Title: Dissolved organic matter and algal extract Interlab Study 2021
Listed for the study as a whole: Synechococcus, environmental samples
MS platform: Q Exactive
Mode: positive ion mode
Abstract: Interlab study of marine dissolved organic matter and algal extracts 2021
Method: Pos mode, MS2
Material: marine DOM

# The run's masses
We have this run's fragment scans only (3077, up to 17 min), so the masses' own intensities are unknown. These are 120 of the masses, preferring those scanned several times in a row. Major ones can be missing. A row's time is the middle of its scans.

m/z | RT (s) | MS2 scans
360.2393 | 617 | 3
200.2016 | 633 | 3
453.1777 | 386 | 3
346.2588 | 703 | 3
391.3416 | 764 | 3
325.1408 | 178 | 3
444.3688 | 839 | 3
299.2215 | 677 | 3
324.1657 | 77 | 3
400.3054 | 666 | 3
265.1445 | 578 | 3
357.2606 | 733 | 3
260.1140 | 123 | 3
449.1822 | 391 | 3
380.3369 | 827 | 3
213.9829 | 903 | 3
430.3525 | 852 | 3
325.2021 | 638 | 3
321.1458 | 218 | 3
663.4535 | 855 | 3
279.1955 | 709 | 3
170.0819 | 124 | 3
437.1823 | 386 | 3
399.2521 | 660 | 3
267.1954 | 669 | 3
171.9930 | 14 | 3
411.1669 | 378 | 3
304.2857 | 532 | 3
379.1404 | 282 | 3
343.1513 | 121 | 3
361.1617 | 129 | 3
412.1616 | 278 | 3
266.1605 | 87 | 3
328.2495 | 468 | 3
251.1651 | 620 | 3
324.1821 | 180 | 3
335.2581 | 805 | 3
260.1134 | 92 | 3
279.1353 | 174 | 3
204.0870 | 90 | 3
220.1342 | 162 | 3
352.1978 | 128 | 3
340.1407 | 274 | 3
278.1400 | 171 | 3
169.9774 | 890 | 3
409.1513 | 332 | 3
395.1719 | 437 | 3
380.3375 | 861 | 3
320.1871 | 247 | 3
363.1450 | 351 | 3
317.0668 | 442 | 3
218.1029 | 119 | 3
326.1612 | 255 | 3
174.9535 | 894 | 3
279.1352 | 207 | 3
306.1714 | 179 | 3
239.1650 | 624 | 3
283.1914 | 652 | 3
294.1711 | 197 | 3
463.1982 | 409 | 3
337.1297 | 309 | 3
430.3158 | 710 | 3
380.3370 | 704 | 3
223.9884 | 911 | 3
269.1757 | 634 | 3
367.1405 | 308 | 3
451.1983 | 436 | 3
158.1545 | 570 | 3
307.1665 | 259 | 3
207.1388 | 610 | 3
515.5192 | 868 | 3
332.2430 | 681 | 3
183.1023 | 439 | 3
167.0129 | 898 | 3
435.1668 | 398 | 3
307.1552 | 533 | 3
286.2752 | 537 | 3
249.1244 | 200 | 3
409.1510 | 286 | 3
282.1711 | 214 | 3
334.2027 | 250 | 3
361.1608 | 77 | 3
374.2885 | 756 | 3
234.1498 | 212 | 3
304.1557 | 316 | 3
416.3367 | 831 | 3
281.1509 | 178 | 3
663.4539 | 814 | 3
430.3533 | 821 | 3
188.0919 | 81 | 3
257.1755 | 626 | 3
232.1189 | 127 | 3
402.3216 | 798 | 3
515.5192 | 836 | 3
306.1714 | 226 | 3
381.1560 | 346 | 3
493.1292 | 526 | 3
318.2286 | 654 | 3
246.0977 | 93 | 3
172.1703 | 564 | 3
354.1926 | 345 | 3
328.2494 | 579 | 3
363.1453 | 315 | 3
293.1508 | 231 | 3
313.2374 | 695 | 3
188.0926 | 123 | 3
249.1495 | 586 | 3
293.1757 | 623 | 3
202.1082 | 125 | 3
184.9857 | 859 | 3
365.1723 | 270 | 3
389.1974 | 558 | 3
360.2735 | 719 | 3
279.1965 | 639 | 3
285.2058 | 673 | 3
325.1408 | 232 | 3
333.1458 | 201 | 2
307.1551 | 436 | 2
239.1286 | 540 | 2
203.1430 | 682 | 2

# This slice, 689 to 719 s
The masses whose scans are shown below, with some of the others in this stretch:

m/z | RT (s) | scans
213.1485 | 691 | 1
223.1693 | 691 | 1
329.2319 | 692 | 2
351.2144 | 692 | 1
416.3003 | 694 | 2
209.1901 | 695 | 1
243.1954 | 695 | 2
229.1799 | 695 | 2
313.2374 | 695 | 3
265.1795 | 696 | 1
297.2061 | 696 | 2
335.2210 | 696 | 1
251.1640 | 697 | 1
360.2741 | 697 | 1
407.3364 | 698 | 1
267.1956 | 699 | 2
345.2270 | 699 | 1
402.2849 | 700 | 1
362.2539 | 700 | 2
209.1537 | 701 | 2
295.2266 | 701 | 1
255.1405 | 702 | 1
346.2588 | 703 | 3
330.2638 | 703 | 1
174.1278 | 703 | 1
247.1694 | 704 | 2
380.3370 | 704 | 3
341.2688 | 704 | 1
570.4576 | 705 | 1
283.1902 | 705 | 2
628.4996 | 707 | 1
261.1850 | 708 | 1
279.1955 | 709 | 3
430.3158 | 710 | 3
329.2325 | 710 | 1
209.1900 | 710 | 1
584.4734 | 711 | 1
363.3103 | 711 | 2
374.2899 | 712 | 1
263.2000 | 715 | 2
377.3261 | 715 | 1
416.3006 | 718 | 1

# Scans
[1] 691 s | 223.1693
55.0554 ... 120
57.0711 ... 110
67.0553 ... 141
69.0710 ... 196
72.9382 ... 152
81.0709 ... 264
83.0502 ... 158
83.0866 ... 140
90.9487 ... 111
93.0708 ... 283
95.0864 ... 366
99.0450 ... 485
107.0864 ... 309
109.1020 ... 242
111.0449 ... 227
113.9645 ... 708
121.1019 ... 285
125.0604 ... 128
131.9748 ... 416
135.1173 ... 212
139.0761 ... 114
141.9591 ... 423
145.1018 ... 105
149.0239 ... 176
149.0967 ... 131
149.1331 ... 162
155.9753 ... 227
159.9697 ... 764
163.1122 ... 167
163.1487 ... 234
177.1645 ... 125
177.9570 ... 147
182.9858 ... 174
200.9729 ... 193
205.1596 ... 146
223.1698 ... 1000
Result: Tentative composition C14H23O2+. This spectrum alone may not be enough to confirm it. Confidence 0.81.
Fragment ions: m/z 223.1698 C14H23O2+ precursor; m/z 205.1596 C14H21O+ (H2O lost); m/z 177.1645 C13H21+ (CH2O2 lost); m/z 163.1487 C12H19+ (C2H4O2 lost); m/z 163.1122 C11H15O+ (C3H8O lost); m/z 149.1331 C11H17+ (C3H6O2 lost); m/z 149.0967 C10H13O+ (C4H10O lost); m/z 139.0761 C8H11O2+ (C6H12 lost); m/z 135.1173 C10H15+ (C4H8O2 lost); m/z 125.0604 C7H9O2+ (C7H14 lost); m/z 111.0449 C6H7O2+; m/z 109.1020 C8H13+; m/z 107.0864 C8H11+; m/z 99.0450 C5H7O2+; m/z 95.0864 C7H11+; m/z 93.0708 C7H9+; m/z 83.0866 C6H11+; m/z 83.0502 C5H7O+; m/z 81.0709 C6H9+; m/z 69.0710 C5H9+; m/z 67.0553 C5H7+; m/z 57.0711 C4H9+; m/z 55.0554 C4H7+

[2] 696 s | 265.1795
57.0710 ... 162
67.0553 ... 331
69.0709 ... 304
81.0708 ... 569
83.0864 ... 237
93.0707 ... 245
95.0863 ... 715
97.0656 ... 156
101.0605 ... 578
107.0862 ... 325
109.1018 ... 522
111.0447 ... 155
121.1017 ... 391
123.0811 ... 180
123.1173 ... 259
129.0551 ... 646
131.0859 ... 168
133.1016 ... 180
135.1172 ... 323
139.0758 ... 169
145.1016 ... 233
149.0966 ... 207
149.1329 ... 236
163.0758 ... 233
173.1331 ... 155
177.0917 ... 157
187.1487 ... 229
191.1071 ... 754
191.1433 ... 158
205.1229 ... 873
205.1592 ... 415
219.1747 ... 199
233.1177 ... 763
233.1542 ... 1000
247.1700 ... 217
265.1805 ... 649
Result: Ion formula C16H25O3+; adduct and structure open. Confidence 0.97.
Fragment ions: m/z 265.1805 C16H25O3+ precursor; m/z 247.1700 C16H23O2+ (H2O lost); m/z 205.1229 C13H17O2+ (C3H8O lost); m/z 187.1487 C14H19+ (C2H6O3 lost); m/z 177.0917 C11H13O2+ (C5H12O lost); m/z 173.1331 C13H17+ (C3H8O3 lost); m/z 163.0758 C10H11O2+; m/z 149.1329 C11H17+; m/z 149.0966 C10H13O+; m/z 139.0758 C8H11O2+; m/z 135.1172 C10H15+; m/z 131.0859 C10H11+; m/z 129.0551 C6H9O3+; m/z 123.1173 C9H15+; m/z 111.0447 C6H7O2+; m/z 109.1018 C8H13+; m/z 107.0862 C8H11+; m/z 101.0605 C5H9O2+; m/z 97.0656 C6H9O+; m/z 95.0863 C7H11+; m/z 93.0707 C7H9+; m/z 83.0864 C6H11+; m/z 81.0708 C6H9+; m/z 69.0709 C5H9+; m/z 67.0553 C5H7+; m/z 57.0710 C4H9+

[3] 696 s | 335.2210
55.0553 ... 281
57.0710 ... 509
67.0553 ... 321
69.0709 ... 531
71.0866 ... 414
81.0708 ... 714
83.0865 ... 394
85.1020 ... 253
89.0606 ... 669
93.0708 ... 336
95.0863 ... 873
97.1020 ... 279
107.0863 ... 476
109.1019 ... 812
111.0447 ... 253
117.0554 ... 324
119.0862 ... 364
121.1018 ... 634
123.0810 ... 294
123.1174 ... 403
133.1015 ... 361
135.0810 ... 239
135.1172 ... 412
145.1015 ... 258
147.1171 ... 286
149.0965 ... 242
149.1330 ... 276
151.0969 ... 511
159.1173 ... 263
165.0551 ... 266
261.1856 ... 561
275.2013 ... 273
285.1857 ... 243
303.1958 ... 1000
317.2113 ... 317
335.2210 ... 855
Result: Tentative composition C18H32NaO4+. Confidence 0.54.
Fragment ions: m/z 335.2210 C18H32NaO4+ precursor; m/z 317.2113 C18H30NaO3+ (H2O lost); m/z 303.1958 C17H28NaO3+ (CH4O lost); m/z 275.2013 C16H28NaO2+ (C2H4O2 lost); m/z 261.1856 C15H26NaO2+ (C3H6O2 lost); m/z 159.1173 C12H15+; m/z 151.0969 C6H15O4+; m/z 149.1330 C11H17+; m/z 149.0965 C10H13O+; m/z 147.1171 C11H15+; m/z 135.1172 C10H15+; m/z 123.1174 C9H15+; m/z 119.0862 C9H11+; m/z 117.0554 C5H9O3+; m/z 111.0447 C6H7O2+; m/z 109.1019 C8H13+; m/z 107.0863 C8H11+; m/z 97.1020 C7H13+; m/z 95.0863 C7H11+; m/z 93.0708 C7H9+; m/z 85.1020 C6H13+; m/z 83.0865 C6H11+; m/z 81.0708 C6H9+; m/z 71.0866 C5H11+; m/z 69.0709 C5H9+; m/z 67.0553 C5H7+; m/z 57.0710 C4H9+; m/z 55.0553 C4H7+

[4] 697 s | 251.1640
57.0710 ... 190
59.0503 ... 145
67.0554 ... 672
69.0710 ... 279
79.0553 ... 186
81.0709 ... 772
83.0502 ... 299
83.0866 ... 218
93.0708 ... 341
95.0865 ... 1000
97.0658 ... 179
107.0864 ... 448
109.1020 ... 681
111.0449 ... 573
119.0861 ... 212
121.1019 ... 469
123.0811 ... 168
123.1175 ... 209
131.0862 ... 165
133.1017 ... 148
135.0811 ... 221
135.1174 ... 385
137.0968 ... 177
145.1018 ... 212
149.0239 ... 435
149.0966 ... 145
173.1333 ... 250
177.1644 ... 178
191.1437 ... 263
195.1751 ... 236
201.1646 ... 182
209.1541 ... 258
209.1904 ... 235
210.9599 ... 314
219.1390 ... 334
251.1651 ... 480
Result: Ion formula C15H23O3+; adduct and structure open. A better scan would help confirm this. Confidence 0.97.
Fragment ions: m/z 251.1651 C15H23O3+ precursor; m/z 219.1390 C14H19O2+ (CH4O lost); m/z 195.1751 C13H23O+ (C2O2 lost); m/z 191.1437 C13H19O+ (C2H4O2 lost); m/z 177.1644 C13H21+ (C2H2O3 lost); m/z 173.1333 C13H17+ (C2H6O3 lost); m/z 149.0966 C10H13O+; m/z 137.0968 C9H13O+; m/z 135.1174 C10H15+; m/z 131.0862 C10H11+; m/z 123.1175 C9H15+; m/z 119.0861 C9H11+; m/z 111.0449 C6H7O2+; m/z 109.1020 C8H13+; m/z 107.0864 C8H11+; m/z 97.0658 C6H9O+; m/z 95.0865 C7H11+; m/z 93.0708 C7H9+; m/z 83.0866 C6H11+; m/z 83.0502 C5H7O+; m/z 81.0709 C6H9+; m/z 79.0553 C6H7+; m/z 69.0710 C5H9+; m/z 67.0554 C5H7+; m/z 59.0503 C3H7O+; m/z 57.0710 C4H9+

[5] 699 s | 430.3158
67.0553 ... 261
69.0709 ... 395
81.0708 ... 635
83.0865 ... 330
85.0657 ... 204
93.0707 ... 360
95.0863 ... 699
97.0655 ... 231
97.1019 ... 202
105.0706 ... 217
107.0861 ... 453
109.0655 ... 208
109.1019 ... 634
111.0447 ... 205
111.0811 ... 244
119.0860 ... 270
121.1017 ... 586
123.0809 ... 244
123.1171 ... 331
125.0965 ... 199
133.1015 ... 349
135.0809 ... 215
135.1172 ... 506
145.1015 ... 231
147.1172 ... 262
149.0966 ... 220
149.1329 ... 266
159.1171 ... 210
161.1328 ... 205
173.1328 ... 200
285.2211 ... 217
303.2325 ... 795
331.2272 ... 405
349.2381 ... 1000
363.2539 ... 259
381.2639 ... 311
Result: By mass alone: 149.1329 C11H17+, 147.1172 C11H15+, 135.1172 C10H15+, 123.1171 C9H15+, 119.0860 C9H11+, 109.1019 C8H13+, 107.0861 C8H11+, 105.0706 C8H9+, 97.1019 C7H13+, 95.0863 C7H11+, 93.0707 C7H9+, 85.0657 C5H9O+, 83.0865 C6H11+, 81.0708 C6H9+, 69.0709 C5H9+, 67.0553 C5H7+. Formula: undetermined. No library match.

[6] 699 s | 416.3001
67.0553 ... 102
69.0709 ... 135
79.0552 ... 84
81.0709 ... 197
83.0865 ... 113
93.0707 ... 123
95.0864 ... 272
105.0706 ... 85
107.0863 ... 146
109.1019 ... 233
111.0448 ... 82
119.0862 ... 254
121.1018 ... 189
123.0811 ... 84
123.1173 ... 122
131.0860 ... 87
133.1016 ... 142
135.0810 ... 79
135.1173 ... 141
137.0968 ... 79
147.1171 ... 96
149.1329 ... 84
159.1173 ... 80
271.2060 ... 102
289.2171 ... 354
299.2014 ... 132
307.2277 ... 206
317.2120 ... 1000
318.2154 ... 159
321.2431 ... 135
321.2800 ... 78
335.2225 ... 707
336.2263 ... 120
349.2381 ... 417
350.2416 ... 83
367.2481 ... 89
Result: Likely formula C22H38O6 ([M+NH4]+, ion C22H42NO6+). Confidence 0.97.
Fragment ions: m/z 321.2800 C21H37O2+ (CH5NO4 lost); m/z 317.2120 C20H29O3+; m/z 307.2277 C19H31O3+; m/z 289.2171 C19H29O2+; m/z 159.1173 C12H15+; m/z 149.1329 C11H17+; m/z 147.1171 C11H15+; m/z 137.0968 C9H13O+; m/z 135.1173 C10H15+; m/z 131.0860 C10H11+; m/z 123.1173 C9H15+; m/z 119.0862 C9H11+; m/z 111.0448 C6H7O2+; m/z 109.1019 C8H13+; m/z 107.0863 C8H11+; m/z 105.0706 C8H9+; m/z 95.0864 C7H11+; m/z 93.0707 C7H9+; m/z 83.0865 C6H11+; m/z 81.0709 C6H9+; m/z 79.0552 C6H7+; m/z 69.0709 C5H9+; m/z 67.0553 C5H7+

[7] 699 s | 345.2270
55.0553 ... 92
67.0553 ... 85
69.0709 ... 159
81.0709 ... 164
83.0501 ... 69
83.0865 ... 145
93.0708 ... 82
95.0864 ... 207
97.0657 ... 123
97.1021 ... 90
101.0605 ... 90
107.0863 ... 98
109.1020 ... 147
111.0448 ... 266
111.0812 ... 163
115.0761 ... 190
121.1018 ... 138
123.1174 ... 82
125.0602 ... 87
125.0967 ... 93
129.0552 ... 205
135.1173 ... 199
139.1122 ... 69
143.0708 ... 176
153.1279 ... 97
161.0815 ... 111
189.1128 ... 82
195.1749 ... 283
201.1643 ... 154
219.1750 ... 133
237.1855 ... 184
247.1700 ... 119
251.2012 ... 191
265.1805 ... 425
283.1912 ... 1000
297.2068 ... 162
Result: Tentative composition C18H33O6+. Confidence 0.84.
Fragment ions: m/z 283.1912 C16H27O4+ (C2H6O2 lost); m/z 247.1700 C16H23O2+; m/z 219.1750 C15H23O+; m/z 201.1643 C15H21+; m/z 195.1749 C13H23O+; m/z 189.1128 C9H17O4+; m/z 161.0815 C7H13O4+; m/z 153.1279 C10H17O+; m/z 143.0708 C7H11O3+; m/z 139.1122 C9H15O+; m/z 135.1173 C10H15+; m/z 129.0552 C6H9O3+; m/z 125.0967 C8H13O+; m/z 125.0602 C7H9O2+; m/z 123.1174 C9H15+; m/z 115.0761 C6H11O2+; m/z 111.0812 C7H11O+; m/z 111.0448 C6H7O2+; m/z 109.1020 C8H13+; m/z 107.0863 C8H11+; m/z 101.0605 C5H9O2+; m/z 97.1021 C7H13+; m/z 97.0657 C6H9O+; m/z 95.0864 C7H11+; m/z 93.0708 C7H9+; m/z 83.0865 C6H11+; m/z 83.0501 C5H7O+; m/z 81.0709 C6H9+; m/z 69.0709 C5H9+; m/z 67.0553 C5H7+; m/z 55.0553 C4H7+

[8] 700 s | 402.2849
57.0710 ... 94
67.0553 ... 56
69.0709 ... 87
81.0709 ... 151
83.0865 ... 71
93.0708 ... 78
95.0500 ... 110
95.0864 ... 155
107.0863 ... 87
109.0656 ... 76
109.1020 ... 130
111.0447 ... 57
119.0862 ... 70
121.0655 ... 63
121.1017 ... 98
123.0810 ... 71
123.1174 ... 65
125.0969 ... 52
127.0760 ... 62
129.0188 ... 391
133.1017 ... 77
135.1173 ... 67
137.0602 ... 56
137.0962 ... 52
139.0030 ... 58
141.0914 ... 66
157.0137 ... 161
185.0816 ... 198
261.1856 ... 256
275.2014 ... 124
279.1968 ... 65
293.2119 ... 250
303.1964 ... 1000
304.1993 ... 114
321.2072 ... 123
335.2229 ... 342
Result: Likely formula C21H36O6 ([M+NH4]+, ion C21H40NO6+). Confidence 0.93.
Fragment ions: m/z 335.2229 C20H31O4+; m/z 321.2072 C19H29O4+; m/z 303.1964 C19H27O3+; m/z 293.2119 C18H29O3+; m/z 275.2014 C18H27O2+; m/z 185.0816 C9H13O4+; m/z 157.0137 C6H5O5+; m/z 141.0914 C8H13O2+; m/z 137.0602 C8H9O2+; m/z 135.1173 C10H15+; m/z 129.0188 C5H5O4+; m/z 127.0760 C7H11O2+; m/z 125.0969 C8H13O+; m/z 123.1174 C9H15+; m/z 121.0655 C8H9O+; m/z 119.0862 C9H11+; m/z 111.0447 C6H7O2+; m/z 109.1020 C8H13+; m/z 109.0656 C7H9O+; m/z 107.0863 C8H11+; m/z 95.0864 C7H11+; m/z 95.0500 C6H7O+; m/z 93.0708 C7H9+; m/z 83.0865 C6H11+; m/z 81.0709 C6H9+; m/z 69.0709 C5H9+; m/z 67.0553 C5H7+; m/z 57.0710 C4H9+

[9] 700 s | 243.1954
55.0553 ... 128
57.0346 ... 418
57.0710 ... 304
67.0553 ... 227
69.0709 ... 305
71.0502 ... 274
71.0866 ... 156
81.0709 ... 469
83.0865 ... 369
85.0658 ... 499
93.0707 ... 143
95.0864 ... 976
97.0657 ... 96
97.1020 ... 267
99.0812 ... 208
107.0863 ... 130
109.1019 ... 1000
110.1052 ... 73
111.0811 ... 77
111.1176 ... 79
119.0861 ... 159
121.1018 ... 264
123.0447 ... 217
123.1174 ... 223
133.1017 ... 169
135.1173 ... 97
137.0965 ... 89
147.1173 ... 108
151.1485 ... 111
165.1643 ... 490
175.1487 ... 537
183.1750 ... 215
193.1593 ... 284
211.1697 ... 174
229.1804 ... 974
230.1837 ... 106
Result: Likely formula C14H26O3 ([M+H]+, ion C14H27O3+). Confidence 0.99.
Structure candidates for C14H26O3 [M+H]+, most likely first: methyl 11-oxotridecanoate, CCC(=O)CCCCCCCCCC(=O)OC: 0.14; other: 0.86
Fragment ions: m/z 193.1593 C13H21O+; m/z 183.1750 C12H23O+ (C2H4O2 lost); m/z 175.1487 C13H19+; m/z 165.1643 C12H21+ (C2H6O3 lost); m/z 151.1485 C11H19+ (C3H8O3 lost); m/z 147.1173 C11H15+; m/z 123.1174 C9H15+; m/z 119.0861 C9H11+; m/z 111.1176 C8H15+; m/z 111.0811 C7H11O+; m/z 109.1019 C8H13+; m/z 107.0863 C8H11+; m/z 99.0812 C6H11O+; m/z 97.1020 C7H13+; m/z 97.0657 C6H9O+; m/z 95.0864 C7H11+; m/z 93.0707 C7H9+; m/z 85.0658 C5H9O+; m/z 83.0865 C6H11+; m/z 81.0709 C6H9+; m/z 71.0866 C5H11+; m/z 71.0502 C4H7O+; m/z 69.0709 C5H9+; m/z 67.0553 C5H7+; m/z 57.0710 C4H9+; m/z 57.0346 C3H5O+; m/z 55.0553 C4H7+

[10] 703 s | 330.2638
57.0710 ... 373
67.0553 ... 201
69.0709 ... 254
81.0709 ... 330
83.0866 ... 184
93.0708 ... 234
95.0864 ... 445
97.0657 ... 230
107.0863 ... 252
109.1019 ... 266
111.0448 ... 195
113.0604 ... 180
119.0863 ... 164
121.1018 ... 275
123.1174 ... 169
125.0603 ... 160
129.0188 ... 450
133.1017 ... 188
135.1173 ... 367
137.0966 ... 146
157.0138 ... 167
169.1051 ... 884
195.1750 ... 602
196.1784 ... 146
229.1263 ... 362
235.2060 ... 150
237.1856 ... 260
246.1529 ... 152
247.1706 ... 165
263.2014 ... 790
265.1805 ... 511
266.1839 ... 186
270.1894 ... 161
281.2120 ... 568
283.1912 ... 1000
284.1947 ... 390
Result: Tentative composition C18H36NO4+. Another ion of the same compound would help confirm this. Confidence 0.71.
Fragment ions: m/z 281.2120 C17H29O3+; m/z 263.2014 C17H27O2+; m/z 237.1856 C15H25O2+; m/z 195.1750 C13H23O+; m/z 137.0966 C9H13O+; m/z 135.1173 C10H15+; m/z 129.0188 C5H5O4+; m/z 125.0603 C7H9O2+; m/z 123.1174 C9H15+; m/z 119.0863 C9H11+; m/z 113.0604 C6H9O2+; m/z 111.0448 C6H7O2+; m/z 109.1019 C8H13+; m/z 107.0863 C8H11+; m/z 97.0657 C6H9O+; m/z 95.0864 C7H11+; m/z 93.0708 C7H9+; m/z 83.0866 C6H11+; m/z 81.0709 C6H9+; m/z 69.0709 C5H9+; m/z 67.0553 C5H7+; m/z 57.0710 C4H9+

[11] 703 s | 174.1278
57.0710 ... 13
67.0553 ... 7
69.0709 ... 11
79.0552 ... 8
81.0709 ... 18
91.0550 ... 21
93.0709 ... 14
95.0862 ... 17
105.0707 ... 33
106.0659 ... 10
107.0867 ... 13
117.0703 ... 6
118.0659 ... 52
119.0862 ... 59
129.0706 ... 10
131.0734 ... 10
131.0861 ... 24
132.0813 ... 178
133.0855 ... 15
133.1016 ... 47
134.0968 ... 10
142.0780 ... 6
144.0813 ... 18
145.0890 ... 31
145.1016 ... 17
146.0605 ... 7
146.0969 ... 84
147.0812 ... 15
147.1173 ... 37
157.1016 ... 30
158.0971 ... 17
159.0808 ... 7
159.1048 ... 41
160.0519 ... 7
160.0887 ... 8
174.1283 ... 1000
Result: Likely formula C12H15N ([M+H]+, ion C12H16N+). Confidence 0.73.
Fragment ions: m/z 174.1283 C12H16N+ precursor; m/z 159.1048 C11H13N+•; m/z 158.0971 C11H12N+ (CH4 lost); m/z 157.1016 C12H13+ (NH3 lost); m/z 147.1173 C11H15+ (HCN lost); m/z 146.0969 C10H12N+ (C2H4 lost); m/z 144.0813 C10H10N+ (C2H6 lost); m/z 134.0968 C9H12N+ (C3H4 lost); m/z 132.0813 C9H10N+ (C3H6 lost); m/z 131.0861 C10H11+ (C2H5N lost); m/z 129.0706 C10H9+ (C2H7N lost); m/z 119.0862 C9H11+ (C3H5N lost); m/z 118.0659 C8H8N+ (C4H8 lost); m/z 107.0867 C8H11+ (C4H5N lost); m/z 106.0659 C7H8N+ (C5H8 lost); m/z 105.0707 C8H9+ (C4H7N lost); m/z 95.0862 C7H11+ (C5H5N lost); m/z 93.0709 C7H9+ (C5H7N lost); m/z 91.0550 C7H7+ (C5H9N lost); m/z 81.0709 C6H9+ (C6H7N lost); m/z 79.0552 C6H7+ (C6H9N lost); m/z 69.0709 C5H9+; m/z 67.0553 C5H7+; m/z 57.0710 C4H9+

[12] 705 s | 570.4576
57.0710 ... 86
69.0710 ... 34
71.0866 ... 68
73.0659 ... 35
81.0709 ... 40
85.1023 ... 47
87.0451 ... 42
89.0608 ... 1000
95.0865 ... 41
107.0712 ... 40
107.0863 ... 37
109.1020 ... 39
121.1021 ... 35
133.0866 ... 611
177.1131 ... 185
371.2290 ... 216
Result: Likely formula C29H60O9 ([M+NH4]+, ion C29H64NO9+). Confidence 0.93.
Fragment ions: m/z 371.2290 C16H35O9+; m/z 177.1131 C8H17O4+; m/z 95.0865 C7H11+; m/z 89.0608 C4H9O2+; m/z 87.0451 C4H7O2+; m/z 85.1023 C6H13+; m/z 71.0866 C5H11+; m/z 57.0710 C4H9+

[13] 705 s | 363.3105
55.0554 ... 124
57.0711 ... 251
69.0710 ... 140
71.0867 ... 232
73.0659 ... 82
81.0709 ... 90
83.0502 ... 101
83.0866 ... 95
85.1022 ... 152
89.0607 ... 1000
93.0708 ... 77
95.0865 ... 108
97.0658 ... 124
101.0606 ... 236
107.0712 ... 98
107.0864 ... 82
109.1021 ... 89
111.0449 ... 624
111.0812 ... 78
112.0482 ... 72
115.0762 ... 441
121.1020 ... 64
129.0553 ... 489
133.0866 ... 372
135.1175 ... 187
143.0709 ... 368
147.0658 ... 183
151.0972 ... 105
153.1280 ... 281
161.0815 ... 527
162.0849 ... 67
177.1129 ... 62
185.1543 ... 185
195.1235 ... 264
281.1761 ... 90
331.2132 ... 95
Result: Likely 3,6,9,12-Tetraoxatetracosan-1-ol, CCCCCCCCCCCCOCCOCCOCCOCCO or a close isomer (C20H42O5, [M+H]+). Confidence 0.76.
Structure candidates for C20H42O5 [M+H]+, most likely first: 3,6,9,12-Tetraoxatetracosan-1-ol, CCCCCCCCCCCCOCCOCCOCCOCCO: 0.16; other: 0.84
Fragment ions: m/z 195.1235 C8H19O5+; m/z 185.1543 C11H21O2+; m/z 161.0815 C7H13O4+; m/z 153.1280 C10H17O+; m/z 151.0972 C6H15O4+; m/z 147.0658 C6H11O4+; m/z 143.0709 C7H11O3+; m/z 135.1175 C10H15+; m/z 129.0553 C6H9O3+; m/z 115.0762 C6H11O2+; m/z 111.0812 C7H11O+; m/z 111.0449 C6H7O2+; m/z 109.1021 C8H13+; m/z 107.0864 C8H11+; m/z 107.0712 C4H11O3+; m/z 101.0606 C5H9O2+; m/z 97.0658 C6H9O+; m/z 95.0865 C7H11+; m/z 93.0708 C7H9+; m/z 85.1022 C6H13+; m/z 83.0866 C6H11+; m/z 83.0502 C5H7O+; m/z 81.0709 C6H9+; m/z 73.0659 C4H9O+; m/z 71.0867 C5H11+; m/z 69.0710 C5H9+; m/z 57.0711 C4H9+; m/z 55.0554 C4H7+

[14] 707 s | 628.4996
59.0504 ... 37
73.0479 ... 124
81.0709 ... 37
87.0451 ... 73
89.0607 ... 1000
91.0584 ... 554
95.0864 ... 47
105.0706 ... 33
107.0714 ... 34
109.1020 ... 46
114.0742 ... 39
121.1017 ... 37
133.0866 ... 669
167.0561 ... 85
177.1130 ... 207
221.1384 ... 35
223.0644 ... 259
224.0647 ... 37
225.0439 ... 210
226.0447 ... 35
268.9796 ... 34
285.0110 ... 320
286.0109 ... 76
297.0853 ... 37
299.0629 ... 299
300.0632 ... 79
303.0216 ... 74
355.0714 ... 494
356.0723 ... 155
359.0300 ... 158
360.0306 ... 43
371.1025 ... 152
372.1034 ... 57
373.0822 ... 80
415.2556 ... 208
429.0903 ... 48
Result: Ion formula C32H70NO10+; adduct and structure open. A better scan would help confirm this.

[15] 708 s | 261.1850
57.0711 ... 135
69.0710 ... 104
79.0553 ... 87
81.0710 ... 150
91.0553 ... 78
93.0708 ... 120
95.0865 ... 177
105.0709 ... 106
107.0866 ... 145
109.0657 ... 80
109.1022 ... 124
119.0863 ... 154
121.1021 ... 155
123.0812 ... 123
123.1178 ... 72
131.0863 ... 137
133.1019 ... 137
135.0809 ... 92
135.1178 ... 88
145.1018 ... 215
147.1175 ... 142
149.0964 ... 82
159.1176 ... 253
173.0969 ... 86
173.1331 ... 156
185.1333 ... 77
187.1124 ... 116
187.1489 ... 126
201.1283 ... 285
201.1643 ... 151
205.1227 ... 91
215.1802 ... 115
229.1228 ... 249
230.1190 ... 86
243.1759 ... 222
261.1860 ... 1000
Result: Ion formula C17H25O2+; adduct and structure open. Confidence 1.00.
Fragment ions: m/z 261.1860 C17H25O2+ precursor; m/z 243.1759 C17H23O+ (H2O lost); m/z 215.1802 C16H23+ (CH2O2 lost); m/z 201.1283 C14H17O+ (C3H8O lost); m/z 187.1489 C14H19+ (C3H6O2 lost); m/z 187.1124 C13H15O+ (C4H10O lost); m/z 185.1333 C14H17+ (C3H8O2 lost); m/z 173.1331 C13H17+ (C4H8O2 lost); m/z 173.0969 C12H13O+ (C5H12O lost); m/z 159.1176 C12H15+; m/z 149.0964 C10H13O+; m/z 147.1175 C11H15+; m/z 135.1178 C10H15+; m/z 131.0863 C10H11+; m/z 123.1178 C9H15+; m/z 119.0863 C9H11+; m/z 109.1022 C8H13+; m/z 109.0657 C7H9O+; m/z 107.0866 C8H11+; m/z 105.0709 C8H9+; m/z 95.0865 C7H11+; m/z 93.0708 C7H9+; m/z 91.0553 C7H7+; m/z 81.0710 C6H9+; m/z 79.0553 C6H7+; m/z 69.0710 C5H9+; m/z 57.0711 C4H9+

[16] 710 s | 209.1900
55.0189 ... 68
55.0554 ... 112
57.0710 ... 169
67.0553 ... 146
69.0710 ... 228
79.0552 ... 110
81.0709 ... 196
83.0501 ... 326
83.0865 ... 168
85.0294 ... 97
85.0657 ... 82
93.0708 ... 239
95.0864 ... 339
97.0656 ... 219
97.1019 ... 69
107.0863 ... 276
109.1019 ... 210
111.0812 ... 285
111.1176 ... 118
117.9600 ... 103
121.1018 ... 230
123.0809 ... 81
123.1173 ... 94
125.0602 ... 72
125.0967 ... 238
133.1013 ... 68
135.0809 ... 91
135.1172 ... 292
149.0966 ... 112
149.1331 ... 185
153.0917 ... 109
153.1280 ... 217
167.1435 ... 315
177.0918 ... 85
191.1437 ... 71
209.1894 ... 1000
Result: Ion formula C14H25O+; adduct and structure open. Confidence 1.00.
Fragment ions: m/z 209.1894 C14H25O+ precursor; m/z 167.1435 C11H19O+ (C3H6 lost); m/z 153.1280 C10H17O+ (C4H8 lost); m/z 149.1331 C11H17+ (C3H8O lost); m/z 135.1172 C10H15+ (C4H10O lost); m/z 125.0967 C8H13O+ (C6H12 lost); m/z 123.1173 C9H15+ (C5H10O lost); m/z 111.1176 C8H15+ (C6H10O lost); m/z 111.0812 C7H11O+ (C7H14 lost); m/z 109.1019 C8H13+; m/z 107.0863 C8H11+; m/z 97.1019 C7H13+; m/z 97.0656 C6H9O+; m/z 95.0864 C7H11+; m/z 93.0708 C7H9+; m/z 85.0657 C5H9O+; m/z 83.0865 C6H11+; m/z 83.0501 C5H7O+; m/z 81.0709 C6H9+; m/z 79.0552 C6H7+; m/z 69.0710 C5H9+; m/z 67.0553 C5H7+; m/z 57.0710 C4H9+; m/z 55.0554 C4H7+; m/z 55.0189 C3H3O+

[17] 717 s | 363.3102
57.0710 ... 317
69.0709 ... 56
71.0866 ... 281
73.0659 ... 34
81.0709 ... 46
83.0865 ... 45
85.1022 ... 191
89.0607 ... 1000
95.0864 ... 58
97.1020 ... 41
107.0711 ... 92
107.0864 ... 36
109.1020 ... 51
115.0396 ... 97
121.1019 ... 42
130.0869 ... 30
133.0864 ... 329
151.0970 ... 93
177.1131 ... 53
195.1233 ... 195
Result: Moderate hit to 3,6,9,12-Tetraoxatetracosan-1-ol, CCCCCCCCCCCCOCCOCCOCCOCCO; C20H42O5 as [M+H]+. The formula is firmer than the structure. Chain, branch and double-bond positions are not determined.
Fragment ions: m/z 195.1233 C8H19O5+; m/z 151.0970 C6H15O4+; m/z 107.0711 C4H11O3+; m/z 97.1020 C7H13+; m/z 85.1022 C6H13+; m/z 83.0865 C6H11+; m/z 73.0659 C4H9O+; m/z 71.0866 C5H11+; m/z 69.0709 C5H9+; m/z 57.0710 C4H9+

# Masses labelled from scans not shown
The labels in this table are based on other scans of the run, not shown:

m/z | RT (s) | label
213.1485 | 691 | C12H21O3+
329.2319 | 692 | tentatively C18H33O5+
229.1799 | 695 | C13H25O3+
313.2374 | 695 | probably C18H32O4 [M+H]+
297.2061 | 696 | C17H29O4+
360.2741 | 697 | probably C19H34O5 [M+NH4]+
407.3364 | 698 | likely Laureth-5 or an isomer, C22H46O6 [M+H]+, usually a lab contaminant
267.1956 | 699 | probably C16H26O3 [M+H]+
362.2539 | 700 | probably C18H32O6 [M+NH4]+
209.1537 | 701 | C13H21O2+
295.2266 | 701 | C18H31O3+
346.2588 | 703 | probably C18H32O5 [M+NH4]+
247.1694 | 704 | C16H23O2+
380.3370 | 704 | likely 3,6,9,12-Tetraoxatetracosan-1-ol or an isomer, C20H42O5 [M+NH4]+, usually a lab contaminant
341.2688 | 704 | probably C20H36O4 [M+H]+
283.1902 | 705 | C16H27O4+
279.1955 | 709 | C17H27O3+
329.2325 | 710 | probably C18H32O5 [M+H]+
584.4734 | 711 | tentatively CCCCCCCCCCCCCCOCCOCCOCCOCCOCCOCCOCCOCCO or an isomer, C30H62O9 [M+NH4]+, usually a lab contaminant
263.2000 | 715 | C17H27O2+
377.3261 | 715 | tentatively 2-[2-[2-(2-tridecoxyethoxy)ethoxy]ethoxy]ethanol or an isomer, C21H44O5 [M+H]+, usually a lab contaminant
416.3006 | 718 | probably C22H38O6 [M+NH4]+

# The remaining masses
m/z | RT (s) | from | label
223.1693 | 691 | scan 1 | tentatively C14H23O2+
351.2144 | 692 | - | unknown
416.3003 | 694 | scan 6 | probably C22H38O6 [M+NH4]+
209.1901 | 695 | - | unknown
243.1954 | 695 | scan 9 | probably C14H26O3 [M+H]+
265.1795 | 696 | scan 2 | C16H25O3+
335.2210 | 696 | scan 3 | tentatively C18H32NaO4+
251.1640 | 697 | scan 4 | probably C15H23O3+
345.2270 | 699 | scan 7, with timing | probably [M+H]+ of the molecule that gives 362.2539 (C18H32O6)
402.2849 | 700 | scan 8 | probably C21H36O6 [M+NH4]+
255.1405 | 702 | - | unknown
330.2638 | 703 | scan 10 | tentatively C18H36NO4+
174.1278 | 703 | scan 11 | probably C12H15N [M+H]+
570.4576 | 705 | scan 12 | probably C29H60O9 [M+NH4]+
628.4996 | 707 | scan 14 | probably C32H70NO10+
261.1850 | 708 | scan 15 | C17H25O2+
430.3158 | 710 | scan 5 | unknown
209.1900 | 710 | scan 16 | C14H25O+
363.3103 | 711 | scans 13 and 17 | likely 3,6,9,12-Tetraoxatetracosan-1-ol or an isomer, C20H42O5 [M+H]+, usually a lab contaminant
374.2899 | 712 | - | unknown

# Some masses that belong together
- At 700 s, 2 masses probably come from one molecule, C18H32O6: 362.2539 [M+NH4]+ and 345.2270 [M+H]+.